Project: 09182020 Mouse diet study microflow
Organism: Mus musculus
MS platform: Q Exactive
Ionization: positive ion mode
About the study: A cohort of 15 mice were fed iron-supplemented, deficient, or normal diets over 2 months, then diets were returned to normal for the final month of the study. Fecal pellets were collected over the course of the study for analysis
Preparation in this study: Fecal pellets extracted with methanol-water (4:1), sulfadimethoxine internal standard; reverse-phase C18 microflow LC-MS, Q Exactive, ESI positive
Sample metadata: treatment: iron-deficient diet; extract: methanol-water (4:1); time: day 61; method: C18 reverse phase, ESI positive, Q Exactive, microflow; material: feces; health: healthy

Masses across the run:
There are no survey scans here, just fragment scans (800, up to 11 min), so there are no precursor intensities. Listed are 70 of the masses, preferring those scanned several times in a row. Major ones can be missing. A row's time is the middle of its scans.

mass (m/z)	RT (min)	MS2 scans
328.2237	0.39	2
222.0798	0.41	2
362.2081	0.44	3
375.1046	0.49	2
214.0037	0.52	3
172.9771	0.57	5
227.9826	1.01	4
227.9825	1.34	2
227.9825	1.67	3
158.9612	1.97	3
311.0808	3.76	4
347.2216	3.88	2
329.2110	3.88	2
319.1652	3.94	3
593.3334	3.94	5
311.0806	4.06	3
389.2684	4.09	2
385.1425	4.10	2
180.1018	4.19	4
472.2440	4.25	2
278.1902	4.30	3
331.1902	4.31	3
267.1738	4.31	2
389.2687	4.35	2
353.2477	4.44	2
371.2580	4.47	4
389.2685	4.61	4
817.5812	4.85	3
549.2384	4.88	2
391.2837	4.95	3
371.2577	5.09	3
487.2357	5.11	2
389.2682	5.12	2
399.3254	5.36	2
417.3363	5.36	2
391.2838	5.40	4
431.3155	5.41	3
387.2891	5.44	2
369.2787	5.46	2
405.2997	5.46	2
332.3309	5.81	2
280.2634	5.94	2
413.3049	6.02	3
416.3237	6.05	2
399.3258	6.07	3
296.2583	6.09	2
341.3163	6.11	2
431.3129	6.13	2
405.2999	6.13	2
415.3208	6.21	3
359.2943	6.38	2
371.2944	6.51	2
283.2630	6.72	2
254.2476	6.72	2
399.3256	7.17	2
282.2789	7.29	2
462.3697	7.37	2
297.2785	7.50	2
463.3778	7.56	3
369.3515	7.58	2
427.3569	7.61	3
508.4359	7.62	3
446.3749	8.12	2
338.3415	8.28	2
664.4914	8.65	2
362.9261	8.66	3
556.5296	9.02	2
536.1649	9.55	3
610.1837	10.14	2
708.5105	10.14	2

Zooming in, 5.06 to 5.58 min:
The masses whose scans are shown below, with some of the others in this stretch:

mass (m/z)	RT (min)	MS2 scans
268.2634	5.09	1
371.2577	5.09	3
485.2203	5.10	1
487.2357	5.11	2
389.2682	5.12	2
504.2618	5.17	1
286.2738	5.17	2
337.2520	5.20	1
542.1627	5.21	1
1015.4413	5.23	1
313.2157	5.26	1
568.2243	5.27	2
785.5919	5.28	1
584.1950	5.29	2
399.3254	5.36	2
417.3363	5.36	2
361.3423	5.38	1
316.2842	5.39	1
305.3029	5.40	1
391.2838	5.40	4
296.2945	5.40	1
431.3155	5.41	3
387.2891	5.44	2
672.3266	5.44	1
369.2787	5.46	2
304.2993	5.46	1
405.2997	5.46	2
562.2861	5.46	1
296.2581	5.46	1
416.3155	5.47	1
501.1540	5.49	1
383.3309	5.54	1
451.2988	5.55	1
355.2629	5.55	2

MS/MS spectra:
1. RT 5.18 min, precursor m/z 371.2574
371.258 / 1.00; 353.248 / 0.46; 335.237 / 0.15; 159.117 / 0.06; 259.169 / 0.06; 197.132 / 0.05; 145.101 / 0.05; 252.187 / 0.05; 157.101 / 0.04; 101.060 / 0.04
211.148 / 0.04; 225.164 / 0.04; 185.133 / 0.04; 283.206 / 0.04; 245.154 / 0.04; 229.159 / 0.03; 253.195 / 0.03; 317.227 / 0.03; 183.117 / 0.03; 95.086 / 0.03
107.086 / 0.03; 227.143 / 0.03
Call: Composition C24H35O3+; not identified further. Estimated probability 1.00. Likely class: Steroids and steroid derivatives.
Peak formulas, by exact mass:
371.258 C24H35O3+ precursor
353.248 C24H33O2+ loss of H2O
335.237 C24H31O+ loss of 2 H2O
317.227 C24H29+ loss of 3 H2O
283.206 C20H27O+ loss of C4H8O2
259.169 C17H23O2+ loss of C7H12O
253.195 C19H25+ loss of C5H10O3
245.154 C16H21O2+ loss of C8H14O
229.159 C16H21O+ loss of C8H14O2
227.143 C16H19O+ loss of C8H16O2
225.164 C17H21+ loss of C7H14O3
211.148 C16H19+ loss of C8H16O3
197.132 C15H17+ loss of C9H18O3
185.133 C14H17+ loss of C10H18O3
183.117 C14H15+ loss of C10H20O3
159.117 C12H15+
157.101 C12H13+
145.101 C11H13+
107.086 C8H11+
101.060 C5H9O2+
95.086 C7H11+

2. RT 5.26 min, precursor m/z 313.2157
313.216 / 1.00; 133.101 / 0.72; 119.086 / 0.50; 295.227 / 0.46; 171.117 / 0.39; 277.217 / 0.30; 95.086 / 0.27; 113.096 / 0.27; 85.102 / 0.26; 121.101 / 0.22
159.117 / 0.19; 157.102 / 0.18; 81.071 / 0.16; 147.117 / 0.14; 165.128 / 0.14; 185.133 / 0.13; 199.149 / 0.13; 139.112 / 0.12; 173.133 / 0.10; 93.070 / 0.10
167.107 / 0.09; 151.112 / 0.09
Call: Composition C21H29O2+; not identified further. Estimated probability 0.97.
Peak formulas, by exact mass:
313.216 C21H29O2+ precursor
199.149 C15H19+ loss of C6H10O2
185.133 C14H17+ loss of C7H12O2
173.133 C13H17+ loss of C8H12O2
171.117 C13H15+ loss of C8H14O2
167.107 C10H15O2+ loss of C11H14
165.128 C11H17O+ loss of C10H12O
159.117 C12H15+ loss of C9H14O2
157.102 C12H13+ loss of C9H16O2
151.112 C10H15O+ loss of C11H14O
147.117 C11H15+ loss of C10H14O2
139.112 C9H15O+ loss of C12H14O
133.101 C10H13+ loss of C11H16O2
121.101 C9H13+ loss of C12H16O2
119.086 C9H11+ loss of C12H18O2
113.096 C7H13O+
95.086 C7H11+
93.070 C7H9+
85.102 C6H13+
81.071 C6H9+

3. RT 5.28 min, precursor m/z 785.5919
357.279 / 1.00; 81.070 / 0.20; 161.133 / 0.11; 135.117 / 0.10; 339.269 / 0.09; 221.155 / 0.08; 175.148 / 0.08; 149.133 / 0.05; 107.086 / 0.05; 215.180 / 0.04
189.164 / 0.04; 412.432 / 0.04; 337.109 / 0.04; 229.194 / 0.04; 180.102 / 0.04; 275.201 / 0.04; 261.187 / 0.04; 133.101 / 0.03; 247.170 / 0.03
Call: Composition C48H81O8+; not identified further. Estimated probability 1.00. Likely class: Steroids and steroid derivatives.
Peak formulas, by exact mass:
357.279 C24H37O2+
339.269 C24H35O+
221.155 C14H21O2+
215.180 C16H23+
189.164 C14H21+
175.148 C13H19+
161.133 C12H17+
149.133 C11H17+
135.117 C10H15+
107.086 C8H11+
81.070 C6H9+

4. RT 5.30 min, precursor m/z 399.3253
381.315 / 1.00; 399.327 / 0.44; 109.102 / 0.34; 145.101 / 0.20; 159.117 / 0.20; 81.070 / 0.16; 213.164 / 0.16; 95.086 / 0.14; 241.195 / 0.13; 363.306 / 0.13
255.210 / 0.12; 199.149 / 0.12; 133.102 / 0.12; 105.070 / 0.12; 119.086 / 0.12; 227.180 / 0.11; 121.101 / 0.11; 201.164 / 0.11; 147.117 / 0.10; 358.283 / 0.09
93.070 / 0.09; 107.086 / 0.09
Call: Composition C27H43O2+; not identified further. Estimated probability 1.00. Likely class: Steroids and steroid derivatives.
Peak formulas, by exact mass:
399.327 C27H43O2+ precursor
381.315 C27H41O+ loss of H2O
363.306 C27H39+ loss of 2 H2O
255.210 C19H27+ loss of C8H16O2
241.195 C18H25+ loss of C9H18O2
227.180 C17H23+ loss of C10H20O2
213.164 C16H21+ loss of C11H22O2
201.164 C15H21+ loss of C12H22O2
199.149 C15H19+
159.117 C12H15+
147.117 C11H15+
145.101 C11H13+
133.102 C10H13+
121.101 C9H13+
119.086 C9H11+
109.102 C8H13+
107.086 C8H11+
105.070 C8H9+
95.086 C7H11+
93.070 C7H9+
81.070 C6H9+

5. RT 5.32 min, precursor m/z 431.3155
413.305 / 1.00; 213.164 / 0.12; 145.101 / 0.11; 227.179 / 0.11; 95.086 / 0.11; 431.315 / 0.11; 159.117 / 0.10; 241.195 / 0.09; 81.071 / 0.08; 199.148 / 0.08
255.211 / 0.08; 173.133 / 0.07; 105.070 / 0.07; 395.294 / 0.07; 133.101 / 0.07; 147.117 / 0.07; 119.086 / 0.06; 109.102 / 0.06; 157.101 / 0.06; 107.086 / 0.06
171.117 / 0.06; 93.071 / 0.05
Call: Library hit: CC(CCCC(CO)C(=O)O)C1CCC2C3C(O)CC4CC(O)CCC4(C)C3CC(O)C12C; C27H46O6; [M+H-2H2O]+.
Peak formulas, by exact mass:
431.315 C27H43O4+ precursor
413.305 C27H41O3+ loss of H2O
395.294 C27H39O2+ loss of 2 H2O
255.211 C19H27+ loss of C8H16O4
241.195 C18H25+ loss of C9H18O4
227.179 C17H23+
213.164 C16H21+
199.148 C15H19+
173.133 C13H17+
171.117 C13H15+
159.117 C12H15+
157.101 C12H13+
147.117 C11H15+
145.101 C11H13+
133.101 C10H13+
119.086 C9H11+
109.102 C8H13+
107.086 C8H11+
105.070 C8H9+
95.086 C7H11+

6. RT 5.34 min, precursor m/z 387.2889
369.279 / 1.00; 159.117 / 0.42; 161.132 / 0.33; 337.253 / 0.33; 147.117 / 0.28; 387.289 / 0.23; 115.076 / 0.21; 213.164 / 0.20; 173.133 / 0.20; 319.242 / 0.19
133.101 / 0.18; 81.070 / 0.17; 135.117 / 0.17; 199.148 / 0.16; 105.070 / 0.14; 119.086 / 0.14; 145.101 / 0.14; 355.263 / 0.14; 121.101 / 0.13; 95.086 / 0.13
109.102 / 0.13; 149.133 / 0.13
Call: Composition C25H39O3+; not identified further. Estimated probability 1.00. Likely class: Steroids and steroid derivatives.
Peak formulas, by exact mass:
387.289 C25H39O3+ precursor
369.279 C25H37O2+ loss of H2O
355.263 C24H35O2+ loss of CH4O
337.253 C24H33O+
319.242 C24H31+
213.164 C16H21+ loss of C9H18O3
199.148 C15H19+ loss of C10H20O3
173.133 C13H17+
161.132 C12H17+
159.117 C12H15+
149.133 C11H17+
147.117 C11H15+
145.101 C11H13+
135.117 C10H15+
133.101 C10H13+
121.101 C9H13+
119.086 C9H11+
115.076 C6H11O2+
109.102 C8H13+
105.070 C8H9+
95.086 C7H11+
81.070 C6H9+

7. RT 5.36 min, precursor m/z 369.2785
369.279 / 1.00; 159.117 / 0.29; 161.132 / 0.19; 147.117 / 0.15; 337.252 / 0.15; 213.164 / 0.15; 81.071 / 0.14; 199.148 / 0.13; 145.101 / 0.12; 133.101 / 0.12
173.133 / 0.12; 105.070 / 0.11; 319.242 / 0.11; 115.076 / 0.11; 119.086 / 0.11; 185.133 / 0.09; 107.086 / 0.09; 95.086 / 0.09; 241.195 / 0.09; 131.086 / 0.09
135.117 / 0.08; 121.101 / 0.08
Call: Composition C25H37O2+; not identified further. Estimated probability 1.00. Likely class: Steroids and steroid derivatives.
Peak formulas, by exact mass:
369.279 C25H37O2+ precursor
337.252 C24H33O+ loss of CH4O
319.242 C24H31+
241.195 C18H25+ loss of C7H12O2
213.164 C16H21+ loss of C9H16O2
199.148 C15H19+ loss of C10H18O2
185.133 C14H17+ loss of C11H20O2
173.133 C13H17+ loss of C12H20O2
161.132 C12H17+
159.117 C12H15+
147.117 C11H15+
145.101 C11H13+
135.117 C10H15+
133.101 C10H13+
131.086 C10H11+
121.101 C9H13+
119.086 C9H11+
115.076 C6H11O2+
107.086 C8H11+
105.070 C8H9+
95.086 C7H11+
81.071 C6H9+

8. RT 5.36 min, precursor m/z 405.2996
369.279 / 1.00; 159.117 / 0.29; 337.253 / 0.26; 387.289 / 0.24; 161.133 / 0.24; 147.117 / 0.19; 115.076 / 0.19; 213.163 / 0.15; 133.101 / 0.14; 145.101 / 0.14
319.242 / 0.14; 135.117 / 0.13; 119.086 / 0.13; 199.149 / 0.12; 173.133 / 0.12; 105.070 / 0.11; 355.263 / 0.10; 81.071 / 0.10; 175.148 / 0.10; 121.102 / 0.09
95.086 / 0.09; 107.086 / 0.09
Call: Composition C25H41O4+; not identified further. Estimated probability 1.00. Likely class: Steroids and steroid derivatives.
Peak formulas, by exact mass:
387.289 C25H39O3+ loss of H2O
369.279 C25H37O2+ loss of 2 H2O
355.263 C24H35O2+
337.253 C24H33O+
319.242 C24H31+
213.163 C16H21+ loss of C9H20O4
199.149 C15H19+
175.148 C13H19+
173.133 C13H17+
161.133 C12H17+
159.117 C12H15+
147.117 C11H15+
145.101 C11H13+
135.117 C10H15+
133.101 C10H13+
121.102 C9H13+
119.086 C9H11+
115.076 C6H11O2+
107.086 C8H11+
105.070 C8H9+
95.086 C7H11+
81.071 C6H9+

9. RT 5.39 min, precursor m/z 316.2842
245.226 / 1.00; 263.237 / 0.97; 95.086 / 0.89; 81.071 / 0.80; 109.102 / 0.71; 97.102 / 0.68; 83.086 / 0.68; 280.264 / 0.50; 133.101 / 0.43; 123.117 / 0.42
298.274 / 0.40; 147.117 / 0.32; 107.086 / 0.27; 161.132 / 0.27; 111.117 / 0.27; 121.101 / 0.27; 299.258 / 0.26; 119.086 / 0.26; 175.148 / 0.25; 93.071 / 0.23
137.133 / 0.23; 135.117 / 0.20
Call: Composition C18H38NO3+; not identified further. Estimated probability 1.00.
Peak formulas, by exact mass:
299.258 C18H35O3+ loss of NH3
298.274 C18H36NO2+ loss of H2O
280.264 C18H34NO+ loss of 2 H2O
263.237 C18H31O+ loss of 2 H2O + NH3
245.226 C18H29+
161.132 C12H17+
147.117 C11H15+
137.133 C10H17+
135.117 C10H15+
133.101 C10H13+
123.117 C9H15+
121.101 C9H13+
119.086 C9H11+
111.117 C8H15+
109.102 C8H13+
107.086 C8H11+
97.102 C7H13+
95.086 C7H11+
93.071 C7H9+
83.086 C6H11+
81.071 C6H9+

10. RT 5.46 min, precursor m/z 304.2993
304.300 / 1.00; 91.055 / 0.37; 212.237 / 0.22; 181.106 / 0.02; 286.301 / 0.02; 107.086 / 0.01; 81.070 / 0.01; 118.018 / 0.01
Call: [M]+ of C21H38N: Benzododecinium, CCCCCCCCCCCC[N+](C)(C)Cc1ccccc1, or an isomer much like it. Estimated probability 0.97. Likely class: Benzene and substituted derivatives.
Peak formulas, by exact mass:
304.300 C21H38N+ precursor
212.237 C14H30N+ loss of C7H8
91.055 C7H7+

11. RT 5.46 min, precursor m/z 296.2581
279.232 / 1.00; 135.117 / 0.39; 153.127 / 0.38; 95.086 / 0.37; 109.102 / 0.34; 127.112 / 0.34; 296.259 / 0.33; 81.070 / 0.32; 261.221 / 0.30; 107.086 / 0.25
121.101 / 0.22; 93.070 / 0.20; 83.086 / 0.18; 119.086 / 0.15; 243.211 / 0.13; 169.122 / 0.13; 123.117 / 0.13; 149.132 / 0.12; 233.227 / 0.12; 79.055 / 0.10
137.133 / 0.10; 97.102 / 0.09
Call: Composition C18H34NO2+; not identified further. Estimated probability 1.00.
Peak formulas, by exact mass:
296.259 C18H34NO2+ precursor
279.232 C18H31O2+ loss of NH3
261.221 C18H29O+ loss of H2O + NH3
243.211 C18H27+ loss of 2 H2O + NH3
233.227 C17H29+ loss of CH5NO2
169.122 C10H17O2+ loss of C8H17N
153.127 C10H17O+ loss of C8H17NO
149.132 C11H17+ loss of C7H17NO2
137.133 C10H17+ loss of C8H17NO2
135.117 C10H15+ loss of C8H19NO2
127.112 C8H15O+ loss of C10H19NO
123.117 C9H15+ loss of C9H19NO2
121.101 C9H13+ loss of C9H21NO2
119.086 C9H11+
109.102 C8H13+ loss of C10H21NO2
107.086 C8H11+ loss of C10H23NO2
97.102 C7H13+ loss of C11H21NO2
95.086 C7H11+
93.070 C7H9+
83.086 C6H11+
81.070 C6H9+
79.055 C6H7+

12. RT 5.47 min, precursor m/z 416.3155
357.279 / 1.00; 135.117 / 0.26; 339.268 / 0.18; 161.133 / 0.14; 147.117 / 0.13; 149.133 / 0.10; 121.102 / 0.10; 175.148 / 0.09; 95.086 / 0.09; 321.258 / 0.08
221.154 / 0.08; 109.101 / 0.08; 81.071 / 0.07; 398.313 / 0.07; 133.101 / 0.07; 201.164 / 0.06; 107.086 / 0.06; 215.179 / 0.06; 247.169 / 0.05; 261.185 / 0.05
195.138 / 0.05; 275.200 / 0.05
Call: Composition C26H42NO3+; not identified further. Estimated probability 0.96. Likely class: Steroids and steroid derivatives.
Peak formulas, by exact mass:
357.279 C24H37O2+ loss of C2H5NO
339.268 C24H35O+ loss of C2H7NO2
321.258 C24H33+
275.200 C18H27O2+ loss of C8H15NO
261.185 C17H25O2+ loss of C9H17NO
247.169 C16H23O2+ loss of C10H19NO
221.154 C14H21O2+ loss of C12H21NO
215.179 C16H23+
201.164 C15H21+
195.138 C12H19O2+
175.148 C13H19+
161.133 C12H17+
149.133 C11H17+
147.117 C11H15+
135.117 C10H15+
133.101 C10H13+
121.102 C9H13+
109.101 C8H13+
107.086 C8H11+
95.086 C7H11+
81.071 C6H9+

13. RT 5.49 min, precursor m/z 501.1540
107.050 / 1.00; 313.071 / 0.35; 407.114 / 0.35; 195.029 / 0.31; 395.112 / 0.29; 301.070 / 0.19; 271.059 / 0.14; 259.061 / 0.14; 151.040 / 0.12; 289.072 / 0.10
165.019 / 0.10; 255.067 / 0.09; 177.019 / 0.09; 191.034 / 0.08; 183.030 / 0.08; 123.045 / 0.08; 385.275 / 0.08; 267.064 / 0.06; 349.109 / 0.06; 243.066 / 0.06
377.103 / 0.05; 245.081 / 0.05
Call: C29H25O8+; most likely C29H24O8 as [M+H]+. No structure assigned. Estimated probability 0.97. Likely class: Diarylheptanoids.
Peak formulas, by exact mass:
407.114 C23H19O7+ loss of C6H6O
395.112 C22H19O7+ loss of C7H6O
377.103 C22H17O6+ loss of C7H8O2
313.071 C17H13O6+ loss of C12H12O2
271.059 C15H11O5+
259.061 C14H11O5+
245.081 C14H13O4+
243.066 C14H11O4+
195.029 C9H7O5+
191.034 C10H7O4+
177.019 C9H5O4+
165.019 C8H5O4+
151.040 C8H7O3+
123.045 C7H7O2+
107.050 C7H7O+
Ranked candidates for C29H24O8 [M+H]+:
14% gericudranin D, O=C1c2c(O)c(Cc3ccc(O)cc3)c(O)c(Cc3ccc(O)cc3)c2OC(c2ccc(O)cc2)C1O
86% none of these

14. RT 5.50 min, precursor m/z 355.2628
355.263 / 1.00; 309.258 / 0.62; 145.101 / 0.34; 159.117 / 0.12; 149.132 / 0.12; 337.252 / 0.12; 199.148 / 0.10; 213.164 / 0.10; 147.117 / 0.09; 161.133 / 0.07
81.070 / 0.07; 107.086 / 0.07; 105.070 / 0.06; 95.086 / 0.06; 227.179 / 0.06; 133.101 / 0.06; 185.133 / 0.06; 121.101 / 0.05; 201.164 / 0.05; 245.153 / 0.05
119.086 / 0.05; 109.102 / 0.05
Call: Composition C24H35O2+; not identified further. Estimated probability 1.00. Likely class: Steroids and steroid derivatives. May be an in-source fragment.
Peak formulas, by exact mass:
355.263 C24H35O2+ precursor
337.252 C24H33O+ loss of H2O
309.258 C23H33+ loss of CH2O2
245.153 C16H21O2+ loss of C8H14
227.179 C17H23+ loss of C7H12O2
213.164 C16H21+ loss of C8H14O2
201.164 C15H21+ loss of C9H14O2
199.148 C15H19+ loss of C9H16O2
185.133 C14H17+ loss of C10H18O2
161.133 C12H17+ loss of C12H18O2
159.117 C12H15+ loss of C12H20O2
149.132 C11H17+
147.117 C11H15+
145.101 C11H13+
133.101 C10H13+
121.101 C9H13+
119.086 C9H11+
109.102 C8H13+
107.086 C8H11+
105.070 C8H9+
95.086 C7H11+
81.070 C6H9+

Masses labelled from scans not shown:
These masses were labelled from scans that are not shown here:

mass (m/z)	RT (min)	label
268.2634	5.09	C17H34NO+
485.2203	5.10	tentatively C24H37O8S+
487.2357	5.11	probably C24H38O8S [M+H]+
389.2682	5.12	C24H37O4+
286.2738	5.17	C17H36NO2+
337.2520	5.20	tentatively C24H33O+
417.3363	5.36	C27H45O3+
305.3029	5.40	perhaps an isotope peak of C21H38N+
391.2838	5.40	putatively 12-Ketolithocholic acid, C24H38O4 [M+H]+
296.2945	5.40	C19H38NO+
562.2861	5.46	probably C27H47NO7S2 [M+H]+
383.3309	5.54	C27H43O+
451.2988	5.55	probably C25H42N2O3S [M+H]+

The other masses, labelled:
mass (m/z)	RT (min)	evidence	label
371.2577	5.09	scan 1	C24H35O3+
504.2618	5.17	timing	probably [M+NH4]+ of the molecule that gives 487.2357 (C24H38O8S)
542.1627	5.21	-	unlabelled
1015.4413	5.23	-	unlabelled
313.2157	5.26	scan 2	C21H29O2+
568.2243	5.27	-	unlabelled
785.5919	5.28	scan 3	C48H81O8+
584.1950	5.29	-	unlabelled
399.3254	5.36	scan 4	C27H43O2+
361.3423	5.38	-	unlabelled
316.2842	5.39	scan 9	C18H38NO3+
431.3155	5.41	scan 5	putatively CC(CCCC(CO)C(=O)O)C1CCC2C3C(O)CC4CC(O)CCC4(C)C3CC(O)C12C, C27H46O6 [M+H-2H2O]+
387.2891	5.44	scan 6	C25H39O3+
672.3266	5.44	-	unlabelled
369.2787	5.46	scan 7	C25H37O2+
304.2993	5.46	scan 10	Benzododecinium or an isomer, C21H38N [M]+, usually a lab contaminant
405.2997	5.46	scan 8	C25H41O4+
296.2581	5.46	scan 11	C18H34NO2+
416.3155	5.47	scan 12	C26H42NO3+
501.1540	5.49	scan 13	probably C29H24O8 [M+H]+
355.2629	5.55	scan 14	C24H35O2+

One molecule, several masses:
- At 5.11 min, 2 masses probably come from one molecule, C24H38O8S: 487.2357 [M+H]+ and 504.2618 [M+NH4]+.